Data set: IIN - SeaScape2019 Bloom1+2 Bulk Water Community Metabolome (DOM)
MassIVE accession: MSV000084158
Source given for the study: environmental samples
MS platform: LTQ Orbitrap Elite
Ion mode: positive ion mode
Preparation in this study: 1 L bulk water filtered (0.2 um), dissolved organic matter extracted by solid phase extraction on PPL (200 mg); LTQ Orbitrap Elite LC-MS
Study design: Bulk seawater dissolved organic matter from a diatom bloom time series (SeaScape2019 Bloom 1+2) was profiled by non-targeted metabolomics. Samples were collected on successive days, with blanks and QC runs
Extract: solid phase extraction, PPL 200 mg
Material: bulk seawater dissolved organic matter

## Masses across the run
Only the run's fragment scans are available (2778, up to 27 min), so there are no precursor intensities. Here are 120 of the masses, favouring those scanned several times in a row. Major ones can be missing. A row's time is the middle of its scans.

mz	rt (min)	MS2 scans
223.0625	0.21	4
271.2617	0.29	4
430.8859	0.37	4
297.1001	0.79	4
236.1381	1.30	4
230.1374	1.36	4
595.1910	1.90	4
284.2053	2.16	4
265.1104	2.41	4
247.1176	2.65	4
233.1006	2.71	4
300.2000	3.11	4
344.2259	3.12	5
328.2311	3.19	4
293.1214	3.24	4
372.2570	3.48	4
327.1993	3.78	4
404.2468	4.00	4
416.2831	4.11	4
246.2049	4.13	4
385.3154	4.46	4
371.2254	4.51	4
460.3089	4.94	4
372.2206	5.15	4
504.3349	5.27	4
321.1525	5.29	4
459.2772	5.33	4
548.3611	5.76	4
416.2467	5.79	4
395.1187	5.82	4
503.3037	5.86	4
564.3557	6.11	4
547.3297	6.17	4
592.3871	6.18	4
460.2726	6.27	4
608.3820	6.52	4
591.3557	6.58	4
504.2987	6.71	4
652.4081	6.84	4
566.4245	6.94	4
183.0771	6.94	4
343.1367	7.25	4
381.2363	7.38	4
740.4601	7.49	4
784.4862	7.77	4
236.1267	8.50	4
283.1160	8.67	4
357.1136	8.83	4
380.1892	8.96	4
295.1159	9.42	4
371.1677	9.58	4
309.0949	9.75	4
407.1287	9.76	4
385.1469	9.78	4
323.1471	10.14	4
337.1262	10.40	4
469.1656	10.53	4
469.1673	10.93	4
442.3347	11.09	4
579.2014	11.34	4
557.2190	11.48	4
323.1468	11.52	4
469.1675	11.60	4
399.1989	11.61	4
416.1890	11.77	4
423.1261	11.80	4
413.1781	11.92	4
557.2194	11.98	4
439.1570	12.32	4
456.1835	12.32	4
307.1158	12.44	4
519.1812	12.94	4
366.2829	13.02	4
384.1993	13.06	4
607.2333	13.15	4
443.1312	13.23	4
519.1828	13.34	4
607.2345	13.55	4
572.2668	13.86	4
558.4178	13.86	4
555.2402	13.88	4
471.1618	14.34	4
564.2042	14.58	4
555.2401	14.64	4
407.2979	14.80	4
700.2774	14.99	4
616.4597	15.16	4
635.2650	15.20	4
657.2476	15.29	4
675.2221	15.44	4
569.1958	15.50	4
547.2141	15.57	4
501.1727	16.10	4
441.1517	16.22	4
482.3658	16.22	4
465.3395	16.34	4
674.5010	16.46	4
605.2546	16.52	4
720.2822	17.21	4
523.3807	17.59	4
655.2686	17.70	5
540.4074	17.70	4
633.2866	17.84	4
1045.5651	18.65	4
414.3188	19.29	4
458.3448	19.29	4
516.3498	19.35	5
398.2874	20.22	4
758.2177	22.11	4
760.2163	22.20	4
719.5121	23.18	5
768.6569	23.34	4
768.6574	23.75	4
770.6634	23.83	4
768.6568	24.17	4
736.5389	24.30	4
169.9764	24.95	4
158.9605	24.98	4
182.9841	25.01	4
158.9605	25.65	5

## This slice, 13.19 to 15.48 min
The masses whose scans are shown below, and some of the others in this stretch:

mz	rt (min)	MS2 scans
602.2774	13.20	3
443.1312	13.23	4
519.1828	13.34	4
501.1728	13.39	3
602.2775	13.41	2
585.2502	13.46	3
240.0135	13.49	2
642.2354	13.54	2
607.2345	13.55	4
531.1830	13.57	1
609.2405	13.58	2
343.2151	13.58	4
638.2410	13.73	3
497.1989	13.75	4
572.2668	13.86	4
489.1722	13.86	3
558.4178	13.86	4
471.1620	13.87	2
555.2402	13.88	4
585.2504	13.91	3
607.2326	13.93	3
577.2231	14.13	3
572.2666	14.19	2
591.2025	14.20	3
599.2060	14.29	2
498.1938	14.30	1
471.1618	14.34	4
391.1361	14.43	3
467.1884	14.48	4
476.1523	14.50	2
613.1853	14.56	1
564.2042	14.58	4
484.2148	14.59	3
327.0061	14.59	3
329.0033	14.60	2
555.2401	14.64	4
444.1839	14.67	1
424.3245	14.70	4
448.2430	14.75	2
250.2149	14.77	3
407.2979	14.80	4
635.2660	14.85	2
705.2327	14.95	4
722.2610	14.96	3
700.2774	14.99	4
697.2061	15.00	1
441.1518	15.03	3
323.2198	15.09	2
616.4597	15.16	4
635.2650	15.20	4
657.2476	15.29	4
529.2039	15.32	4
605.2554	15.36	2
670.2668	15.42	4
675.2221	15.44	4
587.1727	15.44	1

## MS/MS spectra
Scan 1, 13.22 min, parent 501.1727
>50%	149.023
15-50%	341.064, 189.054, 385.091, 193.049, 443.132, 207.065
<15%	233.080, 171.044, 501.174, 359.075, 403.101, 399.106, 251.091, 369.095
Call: C26H29O10+; most likely C26H28O10 as [M+H]+. No structure assigned.
Assigned peaks:
  m/z 149.023 C8H5O3+
  m/z 171.044 C11H7O2+
  m/z 189.054 C11H9O3+
  m/z 193.049 C10H9O4+
  m/z 207.065 C11H11O4+
  m/z 233.080 C13H13O4+
  m/z 251.091 C13H15O5+
  m/z 341.064 C18H13O7+
  m/z 359.075 C18H15O8+
  m/z 369.095 C20H17O7+
  m/z 385.091 C20H17O8+
  m/z 399.106 C21H19O8+
  m/z 403.101 C20H19O9+
  m/z 443.132 C23H23O9+
  m/z 501.174 precursor

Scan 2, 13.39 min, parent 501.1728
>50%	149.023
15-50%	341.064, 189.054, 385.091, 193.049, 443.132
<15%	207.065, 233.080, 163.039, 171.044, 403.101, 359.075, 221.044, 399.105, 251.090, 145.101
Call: C26H29O10+; most likely C26H28O10 as [M+H]+. No structure assigned.
Assigned peaks:
  m/z 145.101 C11H13+
  m/z 149.023 C8H5O3+
  m/z 163.039 C9H7O3+
  m/z 171.044 C11H7O2+
  m/z 189.054 C11H9O3+
  m/z 193.049 C10H9O4+
  m/z 207.065 C11H11O4+
  m/z 221.044 C11H9O5+
  m/z 233.080 C13H13O4+
  m/z 251.090 C13H15O5+
  m/z 341.064 C18H13O7+
  m/z 359.075 C18H15O8+
  m/z 385.091 C20H17O8+
  m/z 399.105 C21H19O8+
  m/z 403.101 C20H19O9+
  m/z 443.132 C23H23O9+

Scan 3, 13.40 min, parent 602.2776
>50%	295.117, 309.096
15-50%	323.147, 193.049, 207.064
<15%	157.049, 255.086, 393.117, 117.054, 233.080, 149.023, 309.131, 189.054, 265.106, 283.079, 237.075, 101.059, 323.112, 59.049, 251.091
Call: C28H44NO13+; most likely C28H40O13 as [M+NH4]+. No structure assigned.
Assigned peaks:
  m/z 59.049 C3H7O+
  m/z 101.059 C5H9O2+
  m/z 117.054 C5H9O3+
  m/z 149.023 C8H5O3+
  m/z 157.049 C7H9O4+
  m/z 189.054 C11H9O3+
  m/z 193.049 C10H9O4+
  m/z 207.064 C11H11O4+
  m/z 233.080 C13H13O4+
  m/z 237.075 C12H13O5+
  m/z 251.091 C13H15O5+
  m/z 255.086 C12H15O6+
  m/z 265.106 C14H17O5+
  m/z 283.079 C13H15O7+
  m/z 295.117 C15H19O6+
  m/z 309.096 C15H17O7+
  m/z 309.131 C16H21O6+
  m/z 323.112 C16H19O7+
  m/z 323.147 C17H23O6+

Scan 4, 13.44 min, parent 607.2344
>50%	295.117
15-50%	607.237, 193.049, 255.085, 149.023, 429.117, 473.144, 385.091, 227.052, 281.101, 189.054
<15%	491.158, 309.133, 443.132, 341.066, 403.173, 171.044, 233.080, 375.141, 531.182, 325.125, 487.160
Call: Tentative composition C28H40NaO13+. This scan alone may not settle the call.
Assigned peaks:
  m/z 149.023 C8H5O3+
  m/z 171.044 C11H7O2+
  m/z 189.054 C11H9O3+
  m/z 193.049 C10H9O4+
  m/z 227.052 C8H12NaO6+
  m/z 233.080 C13H13O4+
  m/z 255.085 C12H15O6+
  m/z 281.101 C14H17O6+
  m/z 295.117 C15H19O6+
  m/z 309.133 C16H21O6+
  m/z 325.125 C14H22NaO7+
  m/z 375.141 C18H24NaO7+
  m/z 607.237 precursor

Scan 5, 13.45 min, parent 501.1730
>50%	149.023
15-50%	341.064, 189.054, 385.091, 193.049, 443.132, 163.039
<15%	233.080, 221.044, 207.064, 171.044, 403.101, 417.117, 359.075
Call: C26H29O10+; most likely C26H28O10 as [M+H]+. No structure assigned.
Assigned peaks:
  m/z 149.023 C8H5O3+
  m/z 163.039 C9H7O3+
  m/z 171.044 C11H7O2+
  m/z 189.054 C11H9O3+
  m/z 193.049 C10H9O4+
  m/z 207.064 C11H11O4+
  m/z 221.044 C11H9O5+
  m/z 233.080 C13H13O4+
  m/z 341.064 C18H13O7+
  m/z 359.075 C18H15O8+
  m/z 385.091 C20H17O8+
  m/z 403.101 C20H19O9+
  m/z 417.117 C21H21O9+
  m/z 443.132 C23H23O9+

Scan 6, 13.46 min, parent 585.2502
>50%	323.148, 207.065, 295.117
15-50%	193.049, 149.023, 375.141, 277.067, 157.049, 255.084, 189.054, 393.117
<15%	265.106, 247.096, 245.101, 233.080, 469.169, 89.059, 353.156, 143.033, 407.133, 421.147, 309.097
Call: Appears at about the same time as scan 3, and the two masses fit one molecule, C28H40O13, as [M+NH4]+ there and [M+H]+ here. Going by this scan only: Fragments with one fitting formula: 157.049 C7H9O4+, 143.033 C6H7O4+, 89.059 C4H9O2+. No formula scored well. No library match.

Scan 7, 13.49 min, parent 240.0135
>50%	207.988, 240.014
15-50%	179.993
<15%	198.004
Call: Likely methyl 2-(1,3-benzothiazol-2-ylsulfanyl)acetate, COC(=O)CSc1nc2ccccc2s1 (C10H9NO2S2, [M+H]+).
Structure candidates for C10H9NO2S2 [M+H]+, most likely first:
  0.80 methyl 2-(1,3-benzothiazol-2-ylsulfanyl)acetate, COC(=O)CSc1nc2ccccc2s1
  0.20 not listed
Assigned peaks:
  m/z 179.993 C8H6NS2+ (*CSc1nc2ccccc2s1)
  m/z 198.004 C8H8NOS2+
  m/z 207.988 C9H6NOS2+
  m/z 240.014 precursor

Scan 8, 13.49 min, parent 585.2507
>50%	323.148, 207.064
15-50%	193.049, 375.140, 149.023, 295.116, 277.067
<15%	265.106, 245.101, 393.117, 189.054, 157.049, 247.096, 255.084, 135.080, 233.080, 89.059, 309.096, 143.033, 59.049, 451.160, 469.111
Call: Elutes with scan 3, and together they fit one molecule, C28H40O13, as [M+NH4]+ there and [M+H]+ here. From this scan alone: Fragments with one fitting formula: 157.049 C7H9O4+, 135.080 C9H11O+, 89.059 C4H9O2+. No formula scored well. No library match.

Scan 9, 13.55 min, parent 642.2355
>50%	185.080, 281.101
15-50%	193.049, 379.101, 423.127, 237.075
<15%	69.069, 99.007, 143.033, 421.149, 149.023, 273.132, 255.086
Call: C29H40NO15+; most likely C29H36O15 as [M+NH4]+. No structure assigned.
Assigned peaks:
  m/z 69.069 C5H9+
  m/z 99.007 C4H3O3+
  m/z 143.033 C6H7O4+
  m/z 149.023 C8H5O3+
  m/z 185.080 C9H13O4+
  m/z 193.049 C10H9O4+
  m/z 237.075 C12H13O5+
  m/z 255.086 C12H15O6+
  m/z 273.132 C13H21O6+
  m/z 281.101 C14H17O6+
  m/z 379.101 C18H19O9+
  m/z 421.149 C21H25O9+
  m/z 423.127 C20H23O10+

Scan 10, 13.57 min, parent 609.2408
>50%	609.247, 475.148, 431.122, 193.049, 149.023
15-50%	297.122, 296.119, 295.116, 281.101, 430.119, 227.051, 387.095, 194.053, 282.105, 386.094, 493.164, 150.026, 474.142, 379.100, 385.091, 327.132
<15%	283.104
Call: Formula candidates: C32H37N2O10+ 0.19. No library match.

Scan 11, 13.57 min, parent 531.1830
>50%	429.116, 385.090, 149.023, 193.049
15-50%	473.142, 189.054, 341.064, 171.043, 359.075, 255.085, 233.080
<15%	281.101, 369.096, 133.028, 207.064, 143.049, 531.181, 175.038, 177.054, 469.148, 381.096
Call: Tentative composition C27H31O11+.
Assigned peaks:
  m/z 133.028 C8H5O2+
  m/z 143.049 C10H7O+
  m/z 149.023 C8H5O3+
  m/z 171.043 C11H7O2+
  m/z 175.038 C10H7O3+
  m/z 177.054 C10H9O3+
  m/z 189.054 C11H9O3+
  m/z 193.049 C10H9O4+
  m/z 207.064 C11H11O4+
  m/z 233.080 C13H13O4+
  m/z 255.085 C12H15O6+
  m/z 281.101 C14H17O6+
  m/z 341.064 C18H13O7+
  m/z 359.075 C18H15O8+
  m/z 369.096 C20H17O7+
  m/z 381.096 C21H17O7+
  m/z 385.090 C20H17O8+
  m/z 429.116 C22H21O9+
  m/z 469.148 C25H25O9+
  m/z 473.142 C24H25O10+
  m/z 531.181 precursor

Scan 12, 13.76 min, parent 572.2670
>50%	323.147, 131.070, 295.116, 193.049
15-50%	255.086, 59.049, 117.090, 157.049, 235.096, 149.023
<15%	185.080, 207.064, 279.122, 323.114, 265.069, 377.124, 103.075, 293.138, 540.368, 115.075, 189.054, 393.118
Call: C27H42NO12+; most likely C27H38O12 as [M+NH4]+. No structure assigned.
Assigned peaks:
  m/z 59.049 C3H7O+
  m/z 103.075 C5H11O2+
  m/z 115.075 C6H11O2+
  m/z 117.090 C6H13O2+
  m/z 131.070 C6H11O3+
  m/z 149.023 C8H5O3+
  m/z 157.049 C7H9O4+
  m/z 185.080 C9H13O4+
  m/z 189.054 C11H9O3+
  m/z 193.049 C10H9O4+
  m/z 207.064 C11H11O4+
  m/z 235.096 C13H15O4+
  m/z 255.086 C12H15O6+
  m/z 265.069 C13H13O6+
  m/z 279.122 C15H19O5+
  m/z 293.138 C16H21O5+
  m/z 295.116 C15H19O6+
  m/z 323.147 C17H23O6+

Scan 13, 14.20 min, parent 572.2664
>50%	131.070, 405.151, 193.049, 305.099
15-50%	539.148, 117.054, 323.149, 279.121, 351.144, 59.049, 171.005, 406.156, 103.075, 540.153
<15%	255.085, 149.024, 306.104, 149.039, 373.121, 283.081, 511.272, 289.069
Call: C27H42NO12+; most likely C27H38O12 as [M+NH4]+. No structure assigned. This scan alone may not settle the call.
Assigned peaks:
  m/z 59.049 C3H7O+
  m/z 103.075 C5H11O2+
  m/z 117.054 C5H9O3+
  m/z 131.070 C6H11O3+
  m/z 149.024 C8H5O3+
  m/z 193.049 C10H9O4+
  m/z 255.085 C12H15O6+
  m/z 279.121 C15H19O5+
  m/z 283.081 C13H15O7+
  m/z 289.069 C15H13O6+
  m/z 323.149 C17H23O6+

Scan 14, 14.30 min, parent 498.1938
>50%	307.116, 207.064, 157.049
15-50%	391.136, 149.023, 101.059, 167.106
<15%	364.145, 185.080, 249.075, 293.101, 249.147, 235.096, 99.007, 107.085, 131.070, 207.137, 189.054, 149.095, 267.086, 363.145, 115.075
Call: C23H32NO11+; most likely C23H28O11 as [M+NH4]+. No structure assigned.
Assigned peaks:
  m/z 99.007 C4H3O3+
  m/z 101.059 C5H9O2+
  m/z 107.085 C8H11+
  m/z 115.075 C6H11O2+
  m/z 131.070 C6H11O3+
  m/z 149.023 C8H5O3+
  m/z 149.095 C10H13O+
  m/z 157.049 C7H9O4+
  m/z 167.106 C10H15O2+
  m/z 185.080 C9H13O4+
  m/z 189.054 C11H9O3+
  m/z 207.064 C11H11O4+
  m/z 207.137 C13H19O2+
  m/z 235.096 C13H15O4+
  m/z 249.075 C13H13O5+
  m/z 249.147 C15H21O3+
  m/z 267.086 C13H15O6+
  m/z 293.101 C15H17O6+
  m/z 307.116 C16H19O6+
  m/z 391.136 C20H23O8+

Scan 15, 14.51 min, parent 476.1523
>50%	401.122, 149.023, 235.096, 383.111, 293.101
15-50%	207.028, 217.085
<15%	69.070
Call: Tentative composition C23H26NO10+.
Assigned peaks:
  m/z 69.070 C5H9+
  m/z 149.023 C8H5O3+
  m/z 207.028 C10H7O5+
  m/z 217.085 C13H13O3+
  m/z 235.096 C13H15O4+
  m/z 293.101 C15H17O6+
  m/z 383.111 C21H19O7+
  m/z 401.122 C21H21O8+

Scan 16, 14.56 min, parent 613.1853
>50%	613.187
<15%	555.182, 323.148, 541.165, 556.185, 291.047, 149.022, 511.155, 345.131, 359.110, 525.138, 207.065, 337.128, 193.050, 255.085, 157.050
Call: C29H34NaO13+; most likely C29H34O13 as [M+Na]+. No structure assigned.
Assigned peaks:
  m/z 149.022 C8H5O3+
  m/z 157.050 C7H9O4+
  m/z 255.085 C12H15O6+
  m/z 291.047 C12H12NaO7+
  m/z 323.148 C17H23O6+
  m/z 345.131 C19H21O6+
  m/z 359.110 C17H20NaO7+
  m/z 511.155 C25H28NaO10+
  m/z 525.138 C27H25O11+
  m/z 541.165 C26H30NaO11+
  m/z 613.187 precursor

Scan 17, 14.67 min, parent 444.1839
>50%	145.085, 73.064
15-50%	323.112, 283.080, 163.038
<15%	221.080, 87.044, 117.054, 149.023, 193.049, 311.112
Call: C20H30NO10+; most likely C20H26O10 as [M+NH4]+. No structure assigned.
Assigned peaks:
  m/z 73.064 C4H9O+
  m/z 87.044 C4H7O2+
  m/z 117.054 C5H9O3+
  m/z 145.085 C7H13O3+
  m/z 149.023 C8H5O3+
  m/z 163.038 C9H7O3+
  m/z 193.049 C10H9O4+
  m/z 221.080 C12H13O4+
  m/z 283.080 C13H15O7+
  m/z 311.112 C15H19O7+
  m/z 323.112 C16H19O7+

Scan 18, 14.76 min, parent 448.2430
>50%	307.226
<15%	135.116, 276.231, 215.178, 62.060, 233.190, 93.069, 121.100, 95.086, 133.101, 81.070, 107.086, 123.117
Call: [M+H]+ of LPE 16:3, C21H38NO7P (rule-based lipid annotation).
Assigned peaks:
  m/z 62.060 C2H8NO+
  m/z 81.070 C6H9+
  m/z 93.069 C7H9+
  m/z 95.086 C7H11+
  m/z 107.086 C8H11+
  m/z 121.100 C9H13+
  m/z 133.101 C10H13+
  m/z 135.116 C10H15+
  m/z 215.178 C16H23+
  m/z 276.231 C18H30NO+
  m/z 307.226 C19H31O3+

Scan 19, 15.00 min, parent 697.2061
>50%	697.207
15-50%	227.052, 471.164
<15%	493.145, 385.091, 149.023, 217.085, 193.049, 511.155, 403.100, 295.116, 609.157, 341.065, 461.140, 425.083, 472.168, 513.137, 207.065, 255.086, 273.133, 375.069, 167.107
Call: Fragments with one fitting formula: 167.107 C10H15O2+. Formula candidates: C33H38NaO15+ 0.35. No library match.

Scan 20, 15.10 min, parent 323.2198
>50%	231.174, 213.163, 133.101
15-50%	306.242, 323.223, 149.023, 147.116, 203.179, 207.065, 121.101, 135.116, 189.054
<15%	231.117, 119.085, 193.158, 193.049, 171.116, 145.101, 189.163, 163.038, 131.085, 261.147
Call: The ion is C19H31O4+.
Assigned peaks:
  m/z 119.085 C9H11+
  m/z 121.101 C9H13+
  m/z 131.085 C10H11+
  m/z 133.101 C10H13+
  m/z 135.116 C10H15+
  m/z 145.101 C11H13+
  m/z 147.116 C11H15+
  m/z 149.023 C8H5O3+
  m/z 163.038 C9H7O3+
  m/z 171.116 C13H15+
  m/z 189.163 C14H21+
  m/z 193.158 C13H21O+
  m/z 203.179 C15H23+
  m/z 213.163 C16H21+
  m/z 231.174 C16H23O+
  m/z 261.147 C16H21O3+
  m/z 323.223 precursor

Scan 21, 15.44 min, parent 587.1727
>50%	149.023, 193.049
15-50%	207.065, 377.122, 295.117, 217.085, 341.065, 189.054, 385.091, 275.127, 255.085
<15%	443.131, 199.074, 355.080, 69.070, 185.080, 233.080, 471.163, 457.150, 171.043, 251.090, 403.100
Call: Tentative composition C29H31O13+.
Assigned peaks:
  m/z 69.070 C5H9+
  m/z 149.023 C8H5O3+
  m/z 171.043 C11H7O2+
  m/z 185.080 C9H13O4+
  m/z 189.054 C11H9O3+
  m/z 193.049 C10H9O4+
  m/z 199.074 C13H11O2+
  m/z 207.065 C11H11O4+
  m/z 217.085 C13H13O3+
  m/z 233.080 C13H13O4+
  m/z 251.090 C13H15O5+
  m/z 255.085 C12H15O6+
  m/z 275.127 C16H19O4+
  m/z 295.117 C15H19O6+
  m/z 341.065 C18H13O7+
  m/z 355.080 C19H15O7+
  m/z 377.122 C19H21O8+
  m/z 385.091 C20H17O8+
  m/z 403.100 C20H19O9+
  m/z 443.131 C23H23O9+
  m/z 471.163 C25H27O9+

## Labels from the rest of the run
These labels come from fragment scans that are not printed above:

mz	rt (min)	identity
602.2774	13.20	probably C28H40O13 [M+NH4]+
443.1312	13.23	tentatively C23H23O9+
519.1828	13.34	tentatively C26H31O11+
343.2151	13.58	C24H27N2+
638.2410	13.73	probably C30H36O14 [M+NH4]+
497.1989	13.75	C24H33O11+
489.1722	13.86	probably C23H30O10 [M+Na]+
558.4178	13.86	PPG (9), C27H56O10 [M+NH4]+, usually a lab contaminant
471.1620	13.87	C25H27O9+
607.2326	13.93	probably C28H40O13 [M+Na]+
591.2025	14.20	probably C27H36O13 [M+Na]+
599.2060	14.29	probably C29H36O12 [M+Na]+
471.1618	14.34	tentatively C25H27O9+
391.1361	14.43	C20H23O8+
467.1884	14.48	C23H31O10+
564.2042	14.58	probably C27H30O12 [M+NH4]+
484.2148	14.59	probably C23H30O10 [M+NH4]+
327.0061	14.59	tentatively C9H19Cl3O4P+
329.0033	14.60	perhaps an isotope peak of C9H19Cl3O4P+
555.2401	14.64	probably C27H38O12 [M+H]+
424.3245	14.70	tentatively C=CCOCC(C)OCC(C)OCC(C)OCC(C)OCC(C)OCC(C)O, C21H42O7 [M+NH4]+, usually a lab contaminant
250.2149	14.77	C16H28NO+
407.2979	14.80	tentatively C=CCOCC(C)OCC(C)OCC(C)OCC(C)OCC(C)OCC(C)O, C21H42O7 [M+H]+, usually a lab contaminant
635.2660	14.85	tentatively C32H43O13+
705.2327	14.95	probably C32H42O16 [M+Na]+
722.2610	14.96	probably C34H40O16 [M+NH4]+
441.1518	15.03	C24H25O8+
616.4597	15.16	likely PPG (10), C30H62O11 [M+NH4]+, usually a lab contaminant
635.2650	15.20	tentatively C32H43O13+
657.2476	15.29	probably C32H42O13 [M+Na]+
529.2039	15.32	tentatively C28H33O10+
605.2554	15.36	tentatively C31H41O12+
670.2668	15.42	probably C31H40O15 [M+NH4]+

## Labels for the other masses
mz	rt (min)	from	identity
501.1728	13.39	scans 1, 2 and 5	probably C26H28O10 [M+H]+
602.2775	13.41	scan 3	probably C28H40O13 [M+NH4]+
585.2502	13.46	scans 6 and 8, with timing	probably [M+H]+ of the molecule that gives 602.2775 (C28H40O13)
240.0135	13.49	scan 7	likely methyl 2-(1,3-benzothiazol-2-ylsulfanyl)acetate, C10H9NO2S2 [M+H]+, usually a lab contaminant
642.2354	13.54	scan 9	probably C29H36O15 [M+NH4]+
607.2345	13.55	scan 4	tentatively C28H40NaO13+
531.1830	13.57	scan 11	tentatively C27H31O11+
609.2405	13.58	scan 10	unknown
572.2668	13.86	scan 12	probably C27H38O12 [M+NH4]+
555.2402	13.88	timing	probably [M+H]+ of the molecule that gives 572.2668 (C27H38O12)
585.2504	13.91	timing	probably [M+H]+ of the molecule that gives 607.2326 (C28H40O13)
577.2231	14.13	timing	probably [M+Na]+ of the molecule that gives 572.2666 (C27H38O12)
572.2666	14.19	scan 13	probably C27H38O12 [M+NH4]+
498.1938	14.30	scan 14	probably C23H28O11 [M+NH4]+
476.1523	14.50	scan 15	tentatively C23H26NO10+
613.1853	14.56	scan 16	probably C29H34O13 [M+Na]+
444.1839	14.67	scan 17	probably C20H26O10 [M+NH4]+
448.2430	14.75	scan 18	LPE 16:3, C21H38NO7P [M+H]+
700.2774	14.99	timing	probably [M+NH4]+ of the molecule that gives 705.2327 (C32H42O16)
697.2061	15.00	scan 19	unknown
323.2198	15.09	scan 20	C19H31O4+
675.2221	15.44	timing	probably [M+Na]+ of the molecule that gives 670.2668 (C31H40O15)
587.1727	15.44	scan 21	tentatively C29H31O13+

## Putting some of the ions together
- At 13.41 min, 2 masses probably come from one molecule, C28H40O13: 602.2775 [M+NH4]+ and 585.2502 [M+H]+.
- At 13.86 min, 2 masses probably come from one molecule, C27H38O12: 572.2668 [M+NH4]+ and 555.2402 [M+H]+.
- At 13.93 min, 2 masses probably come from one molecule, C28H40O13: 607.2326 [M+Na]+ and 585.2504 [M+H]+.
- At 14.19 min, 2 masses probably come from one molecule, C27H38O12: 572.2666 [M+NH4]+ and 577.2231 [M+Na]+.
- At 14.95 min, 2 masses probably come from one molecule, C32H42O16: 705.2327 [M+Na]+ and 700.2774 [M+NH4]+.
- At 15.42 min, 2 masses probably come from one molecule, C31H40O15: 670.2668 [M+NH4]+ and 675.2221 [M+Na]+.